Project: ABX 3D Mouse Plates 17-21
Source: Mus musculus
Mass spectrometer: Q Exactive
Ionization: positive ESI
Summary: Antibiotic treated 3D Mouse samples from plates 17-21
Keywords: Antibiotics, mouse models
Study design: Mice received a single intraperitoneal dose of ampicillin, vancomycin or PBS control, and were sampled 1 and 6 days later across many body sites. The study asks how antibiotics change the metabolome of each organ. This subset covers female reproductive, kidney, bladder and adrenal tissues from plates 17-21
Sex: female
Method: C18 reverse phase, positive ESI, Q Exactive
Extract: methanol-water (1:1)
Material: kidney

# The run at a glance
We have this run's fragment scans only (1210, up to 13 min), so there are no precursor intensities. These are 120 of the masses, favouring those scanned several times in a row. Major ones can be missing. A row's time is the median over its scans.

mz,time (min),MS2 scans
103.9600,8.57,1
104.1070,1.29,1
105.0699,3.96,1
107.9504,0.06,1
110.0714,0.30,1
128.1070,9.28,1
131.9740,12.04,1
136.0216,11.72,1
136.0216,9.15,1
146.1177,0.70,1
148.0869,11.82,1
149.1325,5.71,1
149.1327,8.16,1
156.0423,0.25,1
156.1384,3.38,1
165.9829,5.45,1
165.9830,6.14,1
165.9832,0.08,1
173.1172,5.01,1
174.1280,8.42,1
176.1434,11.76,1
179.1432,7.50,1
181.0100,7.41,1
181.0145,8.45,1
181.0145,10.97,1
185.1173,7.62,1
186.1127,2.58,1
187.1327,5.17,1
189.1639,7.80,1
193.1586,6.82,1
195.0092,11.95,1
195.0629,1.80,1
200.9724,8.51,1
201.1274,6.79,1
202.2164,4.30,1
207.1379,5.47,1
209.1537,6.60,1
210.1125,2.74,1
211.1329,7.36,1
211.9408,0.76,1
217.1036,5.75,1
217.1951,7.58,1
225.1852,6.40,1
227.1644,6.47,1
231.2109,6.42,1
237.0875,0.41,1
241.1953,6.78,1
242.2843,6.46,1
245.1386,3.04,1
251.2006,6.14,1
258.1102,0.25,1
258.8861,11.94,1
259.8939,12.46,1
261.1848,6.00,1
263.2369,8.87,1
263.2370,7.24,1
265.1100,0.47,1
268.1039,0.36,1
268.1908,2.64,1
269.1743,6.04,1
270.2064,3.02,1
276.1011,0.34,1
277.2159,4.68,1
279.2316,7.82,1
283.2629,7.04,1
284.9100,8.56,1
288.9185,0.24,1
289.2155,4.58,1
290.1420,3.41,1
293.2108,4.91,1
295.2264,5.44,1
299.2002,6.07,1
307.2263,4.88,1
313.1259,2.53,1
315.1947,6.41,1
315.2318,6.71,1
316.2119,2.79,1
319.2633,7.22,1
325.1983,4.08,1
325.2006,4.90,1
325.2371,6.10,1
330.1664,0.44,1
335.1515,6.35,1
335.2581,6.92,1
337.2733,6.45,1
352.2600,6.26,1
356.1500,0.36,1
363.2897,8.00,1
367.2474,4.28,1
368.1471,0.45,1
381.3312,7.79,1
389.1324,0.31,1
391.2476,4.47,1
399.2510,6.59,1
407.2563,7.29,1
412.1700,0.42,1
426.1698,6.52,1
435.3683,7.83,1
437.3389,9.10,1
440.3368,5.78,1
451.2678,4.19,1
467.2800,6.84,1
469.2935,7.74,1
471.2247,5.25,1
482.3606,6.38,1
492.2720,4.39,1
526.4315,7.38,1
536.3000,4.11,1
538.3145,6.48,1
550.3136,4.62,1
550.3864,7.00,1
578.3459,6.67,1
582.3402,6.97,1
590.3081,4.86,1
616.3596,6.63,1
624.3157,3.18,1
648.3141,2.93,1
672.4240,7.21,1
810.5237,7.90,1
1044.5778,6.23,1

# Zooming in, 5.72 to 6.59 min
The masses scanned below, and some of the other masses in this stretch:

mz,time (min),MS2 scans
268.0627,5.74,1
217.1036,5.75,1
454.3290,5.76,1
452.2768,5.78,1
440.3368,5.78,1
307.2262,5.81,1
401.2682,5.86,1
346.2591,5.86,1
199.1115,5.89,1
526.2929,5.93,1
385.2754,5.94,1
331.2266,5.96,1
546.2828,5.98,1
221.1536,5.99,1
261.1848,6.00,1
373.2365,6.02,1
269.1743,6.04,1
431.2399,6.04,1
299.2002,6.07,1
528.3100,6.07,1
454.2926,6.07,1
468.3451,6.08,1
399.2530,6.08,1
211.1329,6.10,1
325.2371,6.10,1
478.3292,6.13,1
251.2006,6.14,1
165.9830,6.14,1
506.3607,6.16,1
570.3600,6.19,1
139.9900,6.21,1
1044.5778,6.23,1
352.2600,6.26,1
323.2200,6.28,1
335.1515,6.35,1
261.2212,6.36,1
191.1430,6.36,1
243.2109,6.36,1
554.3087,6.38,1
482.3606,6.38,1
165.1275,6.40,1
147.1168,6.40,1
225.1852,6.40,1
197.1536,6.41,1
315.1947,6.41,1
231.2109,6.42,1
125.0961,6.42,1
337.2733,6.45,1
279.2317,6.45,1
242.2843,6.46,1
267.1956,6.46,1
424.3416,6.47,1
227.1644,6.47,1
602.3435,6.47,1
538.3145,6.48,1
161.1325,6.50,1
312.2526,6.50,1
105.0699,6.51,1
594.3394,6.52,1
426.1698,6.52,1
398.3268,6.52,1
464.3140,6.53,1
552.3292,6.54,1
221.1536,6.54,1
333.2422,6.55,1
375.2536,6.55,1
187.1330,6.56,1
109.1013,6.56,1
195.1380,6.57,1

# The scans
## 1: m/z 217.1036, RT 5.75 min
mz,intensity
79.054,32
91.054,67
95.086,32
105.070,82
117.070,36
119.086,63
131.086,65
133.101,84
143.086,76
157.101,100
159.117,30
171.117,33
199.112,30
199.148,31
Fragments with one fitting formula: 171.117 C13H15+, 159.117 C12H15+, 157.101 C12H13+, 143.086 C11H11+, 133.101 C10H13+, 131.086 C10H11+, 119.086 C9H11+, 117.070 C9H9+, 105.070 C8H9+, 91.054 C7H7+, 79.054 C6H7+.

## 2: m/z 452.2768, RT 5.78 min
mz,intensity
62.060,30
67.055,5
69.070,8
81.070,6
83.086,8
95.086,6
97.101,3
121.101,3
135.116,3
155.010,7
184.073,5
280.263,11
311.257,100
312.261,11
The ion is C21H43NO7P+. Confidence 1.00. Likely class: Glycerophospholipids.
Assigned peaks: m/z 311.257 C19H35O3+; m/z 280.263 C18H34NO+; m/z 184.073 C5H15NO4P+; m/z 155.010 C3H8O5P+; m/z 95.086 C7H11+; m/z 83.086 C6H11+; m/z 81.070 C6H9+; m/z 69.070 C5H9+; m/z 67.055 C5H7+; m/z 62.060 C2H8NO+

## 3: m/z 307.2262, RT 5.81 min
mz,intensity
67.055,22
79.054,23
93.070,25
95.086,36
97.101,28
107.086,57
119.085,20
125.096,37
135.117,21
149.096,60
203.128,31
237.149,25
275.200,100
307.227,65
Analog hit: FA 18:4;O | [M+H]+ | delta +14.0157 | +CH2. That gives C19H30O3 ([M+H]+). Treat the relationship as a lead only.
Assigned peaks: m/z 307.227 C19H31O3+ (precursor); m/z 275.200 C18H27O2+ loss of CH4O; m/z 149.096 C10H13O+; m/z 135.117 C10H15+; m/z 125.096 C8H13O+; m/z 119.085 C9H11+; m/z 107.086 C8H11+; m/z 97.101 C7H13+; m/z 95.086 C7H11+; m/z 93.070 C7H9+; m/z 79.054 C6H7+; m/z 67.055 C5H7+

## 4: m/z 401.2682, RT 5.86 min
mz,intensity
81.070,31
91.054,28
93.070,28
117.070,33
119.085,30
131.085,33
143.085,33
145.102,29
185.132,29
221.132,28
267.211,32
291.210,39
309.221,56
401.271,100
A weak lead: MG 22:6;O, C25H38O5, [M+H-H2O]+. Confidence 0.62.
Assigned peaks: m/z 401.271 C25H37O4+ (precursor); m/z 309.221 C22H29O+ loss of C3H8O3; m/z 291.210 C22H27+; m/z 267.211 C20H27+; m/z 185.132 C14H17+; m/z 145.102 C11H13+; m/z 143.085 C11H11+; m/z 131.085 C10H11+; m/z 119.085 C9H11+; m/z 117.070 C9H9+; m/z 93.070 C7H9+; m/z 91.054 C7H7+; m/z 81.070 C6H9+

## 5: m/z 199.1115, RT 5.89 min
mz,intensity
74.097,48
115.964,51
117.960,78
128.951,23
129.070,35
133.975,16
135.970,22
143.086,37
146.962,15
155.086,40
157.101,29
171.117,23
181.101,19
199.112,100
The ion is C14H15O+. May be an in-source fragment.

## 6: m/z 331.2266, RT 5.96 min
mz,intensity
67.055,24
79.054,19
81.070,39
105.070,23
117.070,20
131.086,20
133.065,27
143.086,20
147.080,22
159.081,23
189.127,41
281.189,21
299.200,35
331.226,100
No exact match. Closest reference: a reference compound, CCCCC=CC=CC1=C(C=CCCCCC(=O)O)CCC1=O ([M+H]+ 317.2111), shifted by +14.0157 (+CH2). Ion C21H31O3+, neutral C21H30O3. The formula is firmer than the structure.
Assigned peaks: m/z 331.226 C21H31O3+ (precursor); m/z 299.200 C20H27O2+ loss of CH4O; m/z 281.189 C20H25O+; m/z 189.127 C13H17O+; m/z 159.081 C11H11O+; m/z 147.080 C10H11O+; m/z 143.086 C11H11+; m/z 133.065 C9H9O+; m/z 131.086 C10H11+; m/z 117.070 C9H9+; m/z 105.070 C8H9+; m/z 81.070 C6H9+; m/z 79.054 C6H7+; m/z 67.055 C5H7+

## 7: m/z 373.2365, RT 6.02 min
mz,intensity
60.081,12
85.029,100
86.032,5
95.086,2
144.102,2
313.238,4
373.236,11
Tentative composition C21H34NaO4+. Another ion of the same compound would help confirm this. Confidence 0.84.
Assigned peaks: m/z 373.236 C21H34NaO4+ (precursor); m/z 313.238 C18H33O4+ loss of C3HNa; m/z 85.029 C4H5O2+

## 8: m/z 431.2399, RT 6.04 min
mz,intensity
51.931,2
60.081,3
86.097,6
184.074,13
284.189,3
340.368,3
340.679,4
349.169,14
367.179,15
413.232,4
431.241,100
Fragments with one fitting formula: 86.097 C5H12N+, 60.081 C3H10N+.

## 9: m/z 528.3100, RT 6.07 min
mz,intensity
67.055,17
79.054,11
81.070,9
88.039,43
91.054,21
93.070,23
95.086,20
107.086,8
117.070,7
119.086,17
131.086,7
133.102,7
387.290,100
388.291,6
The ion is C27H47NO7P+. Confidence 0.97.
Assigned peaks: m/z 387.290 C25H39O3+; m/z 133.102 C10H13+; m/z 131.086 C10H11+; m/z 119.086 C9H11+; m/z 117.070 C9H9+; m/z 107.086 C8H11+; m/z 95.086 C7H11+; m/z 93.070 C7H9+; m/z 91.054 C7H7+; m/z 88.039 C3H6NO2+; m/z 81.070 C6H9+; m/z 79.054 C6H7+; m/z 67.055 C5H7+

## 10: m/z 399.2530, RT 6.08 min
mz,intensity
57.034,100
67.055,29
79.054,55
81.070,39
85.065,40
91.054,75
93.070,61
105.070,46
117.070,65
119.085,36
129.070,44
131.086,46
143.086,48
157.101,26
Level 3: related to the [M+H-H2O]+ ion of Iloprost, CC#CCC(C)C(O)C=CC1C(O)CC2CC(=CCCCC(=O)O)CC21, with +C3H4O (+56.0262 Da). Ion formula C25H35O4+. Treat the relationship as a lead only.
Assigned peaks: m/z 157.101 C12H13+; m/z 143.086 C11H11+; m/z 131.086 C10H11+; m/z 129.070 C10H9+; m/z 119.085 C9H11+; m/z 117.070 C9H9+; m/z 105.070 C8H9+; m/z 93.070 C7H9+; m/z 91.054 C7H7+; m/z 81.070 C6H9+; m/z 79.054 C6H7+; m/z 67.055 C5H7+; m/z 57.034 C3H5O+

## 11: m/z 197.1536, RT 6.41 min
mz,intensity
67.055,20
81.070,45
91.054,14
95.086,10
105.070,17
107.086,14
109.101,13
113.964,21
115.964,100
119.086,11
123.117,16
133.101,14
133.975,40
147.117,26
The ion is C12H21O2+. Confidence 0.98.
Assigned peaks: m/z 147.117 C11H15+; m/z 133.101 C10H13+; m/z 123.117 C9H15+ loss of C3H6O2; m/z 119.086 C9H11+; m/z 109.101 C8H13+ loss of C4H8O2; m/z 107.086 C8H11+ loss of C4H10O2; m/z 105.070 C8H9+; m/z 95.086 C7H11+; m/z 91.054 C7H7+; m/z 81.070 C6H9+; m/z 67.055 C5H7+

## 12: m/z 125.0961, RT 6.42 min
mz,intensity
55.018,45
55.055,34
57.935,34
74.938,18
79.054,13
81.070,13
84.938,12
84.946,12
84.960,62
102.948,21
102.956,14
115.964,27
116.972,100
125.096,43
The ion is C8H13O+. May be an in-source fragment. Some main peaks are unassigned, so the spectrum may be mixed.

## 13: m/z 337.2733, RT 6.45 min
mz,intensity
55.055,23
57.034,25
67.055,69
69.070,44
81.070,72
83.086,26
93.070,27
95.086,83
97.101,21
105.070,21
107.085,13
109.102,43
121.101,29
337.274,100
A weak lead: MG 18:2, C21H38O4, [M+H-H2O]+. Confidence 0.69.
Assigned peaks: m/z 337.274 C21H37O3+ (precursor); m/z 121.101 C9H13+; m/z 109.102 C8H13+; m/z 107.085 C8H11+; m/z 105.070 C8H9+; m/z 97.101 C7H13+; m/z 95.086 C7H11+; m/z 93.070 C7H9+; m/z 83.086 C6H11+; m/z 81.070 C6H9+; m/z 69.070 C5H9+; m/z 67.055 C5H7+; m/z 57.034 C3H5O+; m/z 55.055 C4H7+

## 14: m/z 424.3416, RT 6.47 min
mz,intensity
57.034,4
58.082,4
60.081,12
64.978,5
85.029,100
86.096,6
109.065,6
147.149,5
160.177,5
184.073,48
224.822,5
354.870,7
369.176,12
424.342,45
Fragments with one fitting formula: 147.149 C7H19N2O+, 109.065 C7H9O+, 86.096 C5H12N+, 85.029 C4H5O2+, 60.081 C3H10N+.

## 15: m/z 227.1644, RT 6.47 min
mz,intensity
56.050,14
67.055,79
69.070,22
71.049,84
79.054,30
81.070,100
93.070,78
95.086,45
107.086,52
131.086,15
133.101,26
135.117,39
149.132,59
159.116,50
Likely formula C13H22O3 ([M+H]+, ion C13H23O3+). Confidence 0.73.
Assigned peaks: m/z 159.116 C12H15+; m/z 149.132 C11H17+ loss of C2H6O3; m/z 135.117 C10H15+ loss of C3H8O3; m/z 133.101 C10H13+; m/z 131.086 C10H11+; m/z 107.086 C8H11+; m/z 95.086 C7H11+; m/z 93.070 C7H9+; m/z 81.070 C6H9+; m/z 79.054 C6H7+; m/z 71.049 C4H7O+; m/z 69.070 C5H9+; m/z 67.055 C5H7+

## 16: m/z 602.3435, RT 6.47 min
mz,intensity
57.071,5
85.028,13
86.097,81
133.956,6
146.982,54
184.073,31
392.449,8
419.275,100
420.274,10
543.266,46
A weak lead: PC 20:1;O, C28H54NO9P, [M+Na]+. Confidence 0.69.
Assigned peaks: m/z 419.275 C23H40NaO5+; m/z 146.982 C2H5NaO4P+; m/z 86.097 C5H12N+; m/z 85.028 C4H5O2+; m/z 57.071 C4H9+

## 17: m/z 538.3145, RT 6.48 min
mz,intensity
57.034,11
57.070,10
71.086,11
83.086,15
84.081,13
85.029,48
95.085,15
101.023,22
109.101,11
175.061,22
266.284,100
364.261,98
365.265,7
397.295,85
A weak lead: PE O-20:2;O2, C25H48NO9P, [M+H]+. Confidence 0.74.
Assigned peaks: m/z 397.295 C23H41O5+; m/z 364.261 C18H39NO4P+; m/z 266.284 C18H36N+; m/z 175.061 C7H11O5+; m/z 109.101 C8H13+; m/z 101.023 C4H5O3+; m/z 95.085 C7H11+; m/z 85.029 C4H5O2+; m/z 84.081 C5H10N+; m/z 83.086 C6H11+; m/z 71.086 C5H11+; m/z 57.070 C4H9+; m/z 57.034 C3H5O+

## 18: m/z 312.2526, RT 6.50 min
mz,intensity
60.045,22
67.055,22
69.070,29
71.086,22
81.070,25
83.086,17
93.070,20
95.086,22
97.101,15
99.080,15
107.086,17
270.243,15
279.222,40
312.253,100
Tentative composition C18H34NO3+. Confidence 0.60.
Assigned peaks: m/z 312.253 C18H34NO3+ (precursor); m/z 270.243 C16H32NO2+ loss of C2H2O; m/z 107.086 C8H11+; m/z 99.080 C6H11O+; m/z 97.101 C7H13+; m/z 95.086 C7H11+; m/z 93.070 C7H9+; m/z 83.086 C6H11+; m/z 81.070 C6H9+; m/z 71.086 C5H11+; m/z 69.070 C5H9+; m/z 67.055 C5H7+; m/z 60.045 C2H6NO+

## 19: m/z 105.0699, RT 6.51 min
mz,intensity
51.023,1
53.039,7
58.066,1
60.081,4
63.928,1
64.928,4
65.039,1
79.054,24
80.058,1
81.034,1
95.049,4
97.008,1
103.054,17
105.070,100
The ion is C8H9+. Confidence 1.00.
Assigned peaks: m/z 105.070 C8H9+ (precursor); m/z 79.054 C6H7+ loss of C2H2; m/z 65.039 C5H5+ loss of C3H4; m/z 53.039 C4H5+ loss of C4H4

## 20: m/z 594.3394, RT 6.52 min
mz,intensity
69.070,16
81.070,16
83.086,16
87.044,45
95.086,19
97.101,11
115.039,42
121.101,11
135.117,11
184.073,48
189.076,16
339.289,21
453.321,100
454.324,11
The ion is C28H53NO10P+. Confidence 0.96. Likely class: Glycerophospholipids.
Assigned peaks: m/z 453.321 C26H45O6+; m/z 339.289 C21H39O3+; m/z 189.076 C8H13O5+; m/z 184.073 C5H15NO4P+; m/z 135.117 C10H15+; m/z 121.101 C9H13+; m/z 115.039 C5H7O3+; m/z 97.101 C7H13+; m/z 95.086 C7H11+; m/z 87.044 C4H7O2+; m/z 83.086 C6H11+; m/z 81.070 C6H9+; m/z 69.070 C5H9+

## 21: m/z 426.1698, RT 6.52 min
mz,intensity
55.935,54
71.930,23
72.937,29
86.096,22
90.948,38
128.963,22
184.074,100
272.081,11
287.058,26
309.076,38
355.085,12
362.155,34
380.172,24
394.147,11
Neutral losses: CH2O2 + H2O to 362.155. Fragments with one fitting formula: 86.096 C5H12N+.

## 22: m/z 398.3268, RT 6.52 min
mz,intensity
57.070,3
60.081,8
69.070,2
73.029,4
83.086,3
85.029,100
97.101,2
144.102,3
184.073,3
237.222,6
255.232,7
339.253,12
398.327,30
[M+H]+ of CAR 16:1, C23H43NO4 (rule-based lipid annotation).
Assigned peaks: m/z 398.327 C23H44NO4+ (precursor); m/z 339.253 C20H35O4+ loss of C3H9N; m/z 255.232 C16H31O2+; m/z 237.222 C16H29O+; m/z 85.029 C4H5O2+; m/z 60.081 C3H10N+

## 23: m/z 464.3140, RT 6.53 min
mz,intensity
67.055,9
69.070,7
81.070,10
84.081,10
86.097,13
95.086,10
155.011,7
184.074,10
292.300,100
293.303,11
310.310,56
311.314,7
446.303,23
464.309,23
Likely formula C23H46NO6P ([M+H]+, ion C23H47NO6P+). Confidence 0.97.
Assigned peaks: m/z 464.309 C23H47NO6P+ (precursor); m/z 446.303 C23H45NO5P+ loss of H2O; m/z 310.310 C20H40NO+; m/z 292.300 C20H38N+; m/z 184.074 C5H15NO4P+; m/z 155.011 C3H8O5P+; m/z 95.086 C7H11+; m/z 86.097 C5H12N+; m/z 84.081 C5H10N+; m/z 81.070 C6H9+; m/z 69.070 C5H9+; m/z 67.055 C5H7+
Candidates for C23H46NO6P [M+H]+, with the chance of each: CCCCCC=CCC=CCCCCCCCCNCCOP(=O)(O)OCC(O)CO (in silico) (13%); other (87%)

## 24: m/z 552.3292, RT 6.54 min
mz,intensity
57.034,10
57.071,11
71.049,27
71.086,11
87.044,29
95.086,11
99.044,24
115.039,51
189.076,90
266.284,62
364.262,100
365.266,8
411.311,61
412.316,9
Tentative composition C26H51NO9P+. Confidence 0.58.
Assigned peaks: m/z 411.311 C24H43O5+; m/z 364.262 C18H39NO4P+; m/z 266.284 C18H36N+; m/z 189.076 C8H13O5+; m/z 115.039 C5H7O3+; m/z 99.044 C5H7O2+; m/z 95.086 C7H11+; m/z 87.044 C4H7O2+; m/z 71.086 C5H11+; m/z 71.049 C4H7O+; m/z 57.071 C4H9+; m/z 57.034 C3H5O+

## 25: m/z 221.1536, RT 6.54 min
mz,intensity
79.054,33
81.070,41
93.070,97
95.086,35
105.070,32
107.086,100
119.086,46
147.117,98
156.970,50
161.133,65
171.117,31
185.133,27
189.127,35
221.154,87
The ion is C14H21O2+. Confidence 1.00.
Assigned peaks: m/z 221.154 C14H21O2+ (precursor); m/z 189.127 C13H17O+ loss of CH4O; m/z 185.133 C14H17+ loss of 2 H2O; m/z 171.117 C13H15+; m/z 161.133 C12H17+ loss of C2H4O2; m/z 147.117 C11H15+ loss of C3H6O2; m/z 119.086 C9H11+; m/z 107.086 C8H11+; m/z 105.070 C8H9+; m/z 95.086 C7H11+; m/z 93.070 C7H9+; m/z 81.070 C6H9+; m/z 79.054 C6H7+

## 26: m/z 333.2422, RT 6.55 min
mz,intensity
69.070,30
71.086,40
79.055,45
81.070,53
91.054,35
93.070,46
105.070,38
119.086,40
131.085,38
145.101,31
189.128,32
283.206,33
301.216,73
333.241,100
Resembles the [M+H-H2O]+ spectrum of Prostaglandin A1 (CCCCCC(O)C=CC1C=CC(=O)C1CCCCCCC(=O)O, m/z 319.2268); the precursor differs by +CH2. That gives C21H33O3+. The link is tentative.
Assigned peaks: m/z 333.241 C21H33O3+ (precursor); m/z 301.216 C20H29O2+ loss of CH4O; m/z 283.206 C20H27O+; m/z 189.128 C13H17O+; m/z 145.101 C11H13+; m/z 131.085 C10H11+; m/z 119.086 C9H11+; m/z 105.070 C8H9+; m/z 93.070 C7H9+; m/z 91.054 C7H7+; m/z 81.070 C6H9+; m/z 79.055 C6H7+; m/z 71.086 C5H11+; m/z 69.070 C5H9+

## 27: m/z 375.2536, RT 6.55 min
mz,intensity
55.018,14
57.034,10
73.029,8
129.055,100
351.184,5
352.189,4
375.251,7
Tentative composition C23H35O4+. A better scan would help confirm this. Confidence 0.87.
Assigned peaks: m/z 375.251 C23H35O4+ (precursor); m/z 129.055 C6H9O3+; m/z 73.029 C3H5O2+; m/z 57.034 C3H5O+; m/z 55.018 C3H3O+

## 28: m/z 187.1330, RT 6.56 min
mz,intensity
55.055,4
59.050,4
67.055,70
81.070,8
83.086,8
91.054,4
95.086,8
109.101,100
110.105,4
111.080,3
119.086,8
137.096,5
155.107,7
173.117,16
Likely formula C10H18O3 ([M+H]+, ion C10H19O3+). Confidence 0.99.
Assigned peaks: m/z 173.117 C9H17O3+ loss of CH2; m/z 155.107 C9H15O2+ loss of CH4O; m/z 137.096 C9H13O+; m/z 119.086 C9H11+; m/z 109.101 C8H13+ loss of C2H6O3; m/z 95.086 C7H11+ loss of C3H8O3; m/z 91.054 C7H7+; m/z 83.086 C6H11+; m/z 81.070 C6H9+; m/z 67.055 C5H7+; m/z 59.050 C3H7O+; m/z 55.055 C4H7+
Candidates for C10H18O3 [M+H]+, with the chance of each: Methyl 9-oxononanoate, COC(=O)CCCCCCCC=O (19%); other (81%)

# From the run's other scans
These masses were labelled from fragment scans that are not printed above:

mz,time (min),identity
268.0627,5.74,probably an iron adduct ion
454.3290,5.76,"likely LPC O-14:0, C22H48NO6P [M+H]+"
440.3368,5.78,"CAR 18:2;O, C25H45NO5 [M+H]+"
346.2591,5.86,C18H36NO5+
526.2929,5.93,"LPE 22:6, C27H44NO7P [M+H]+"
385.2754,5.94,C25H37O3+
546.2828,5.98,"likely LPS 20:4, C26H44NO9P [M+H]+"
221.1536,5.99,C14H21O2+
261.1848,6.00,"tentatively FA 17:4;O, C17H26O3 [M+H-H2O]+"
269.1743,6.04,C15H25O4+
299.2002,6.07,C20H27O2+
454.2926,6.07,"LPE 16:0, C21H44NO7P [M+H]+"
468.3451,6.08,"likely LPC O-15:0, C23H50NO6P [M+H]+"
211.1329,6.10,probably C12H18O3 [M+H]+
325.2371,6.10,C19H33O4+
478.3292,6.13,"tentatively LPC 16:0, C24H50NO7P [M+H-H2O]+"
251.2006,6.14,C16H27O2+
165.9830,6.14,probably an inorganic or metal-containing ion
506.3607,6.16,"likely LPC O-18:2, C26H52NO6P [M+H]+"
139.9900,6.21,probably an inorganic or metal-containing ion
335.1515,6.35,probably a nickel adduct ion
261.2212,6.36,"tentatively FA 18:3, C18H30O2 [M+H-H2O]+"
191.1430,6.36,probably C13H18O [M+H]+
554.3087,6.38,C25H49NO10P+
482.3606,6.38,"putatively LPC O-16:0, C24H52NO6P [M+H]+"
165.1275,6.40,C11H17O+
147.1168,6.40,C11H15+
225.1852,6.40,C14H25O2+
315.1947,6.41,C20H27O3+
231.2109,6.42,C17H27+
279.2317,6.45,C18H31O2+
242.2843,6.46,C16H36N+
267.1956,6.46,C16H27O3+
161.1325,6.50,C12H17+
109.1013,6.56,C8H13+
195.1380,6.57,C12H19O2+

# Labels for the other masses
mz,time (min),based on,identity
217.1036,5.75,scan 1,not assigned
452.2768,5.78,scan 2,C21H43NO7P+
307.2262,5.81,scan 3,probably C19H30O3 [M+H]+
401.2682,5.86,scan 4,"tentatively MG 22:6;O, C25H38O5 [M+H-H2O]+"
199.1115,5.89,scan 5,probably C14H15O+
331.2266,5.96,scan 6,probably C21H30O3 [M+H]+
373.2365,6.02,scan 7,tentatively C21H34NaO4+
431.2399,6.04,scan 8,not assigned
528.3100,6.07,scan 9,C27H47NO7P+
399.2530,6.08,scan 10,C25H35O4+
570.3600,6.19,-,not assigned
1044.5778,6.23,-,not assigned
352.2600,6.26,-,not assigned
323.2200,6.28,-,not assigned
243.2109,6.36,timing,probably [M+H-2H2O]+ of the molecule that gives 261.2212 (tentatively FA 18:3)
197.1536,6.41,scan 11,C12H21O2+
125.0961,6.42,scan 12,probably C8H13O+ (the spectrum may be mixed)
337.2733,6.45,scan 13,"tentatively MG 18:2, C21H38O4 [M+H-H2O]+"
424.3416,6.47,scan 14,not assigned
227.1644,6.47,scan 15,probably C13H22O3 [M+H]+
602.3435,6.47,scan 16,"tentatively PC 20:1;O, C28H54NO9P [M+Na]+"
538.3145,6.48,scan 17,"tentatively PE O-20:2;O2, C25H48NO9P [M+H]+"
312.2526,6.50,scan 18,tentatively C18H34NO3+
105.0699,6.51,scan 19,C8H9+
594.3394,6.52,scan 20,C28H53NO10P+
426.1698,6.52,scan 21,not assigned
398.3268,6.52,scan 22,"CAR 16:1, C23H43NO4 [M+H]+"
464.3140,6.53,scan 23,probably C23H46NO6P [M+H]+
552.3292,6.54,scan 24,tentatively C26H51NO9P+
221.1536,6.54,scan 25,C14H21O2+
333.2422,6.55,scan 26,C21H33O3+
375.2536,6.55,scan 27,tentatively C23H35O4+
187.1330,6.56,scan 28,probably C10H18O3 [M+H]+

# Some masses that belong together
- At 6.36 min, 2 masses probably come from one molecule, tentatively FA 18:3 (C18H30O2): 261.2212 [M+H-H2O]+ and 243.2109 [M+H-2H2O]+.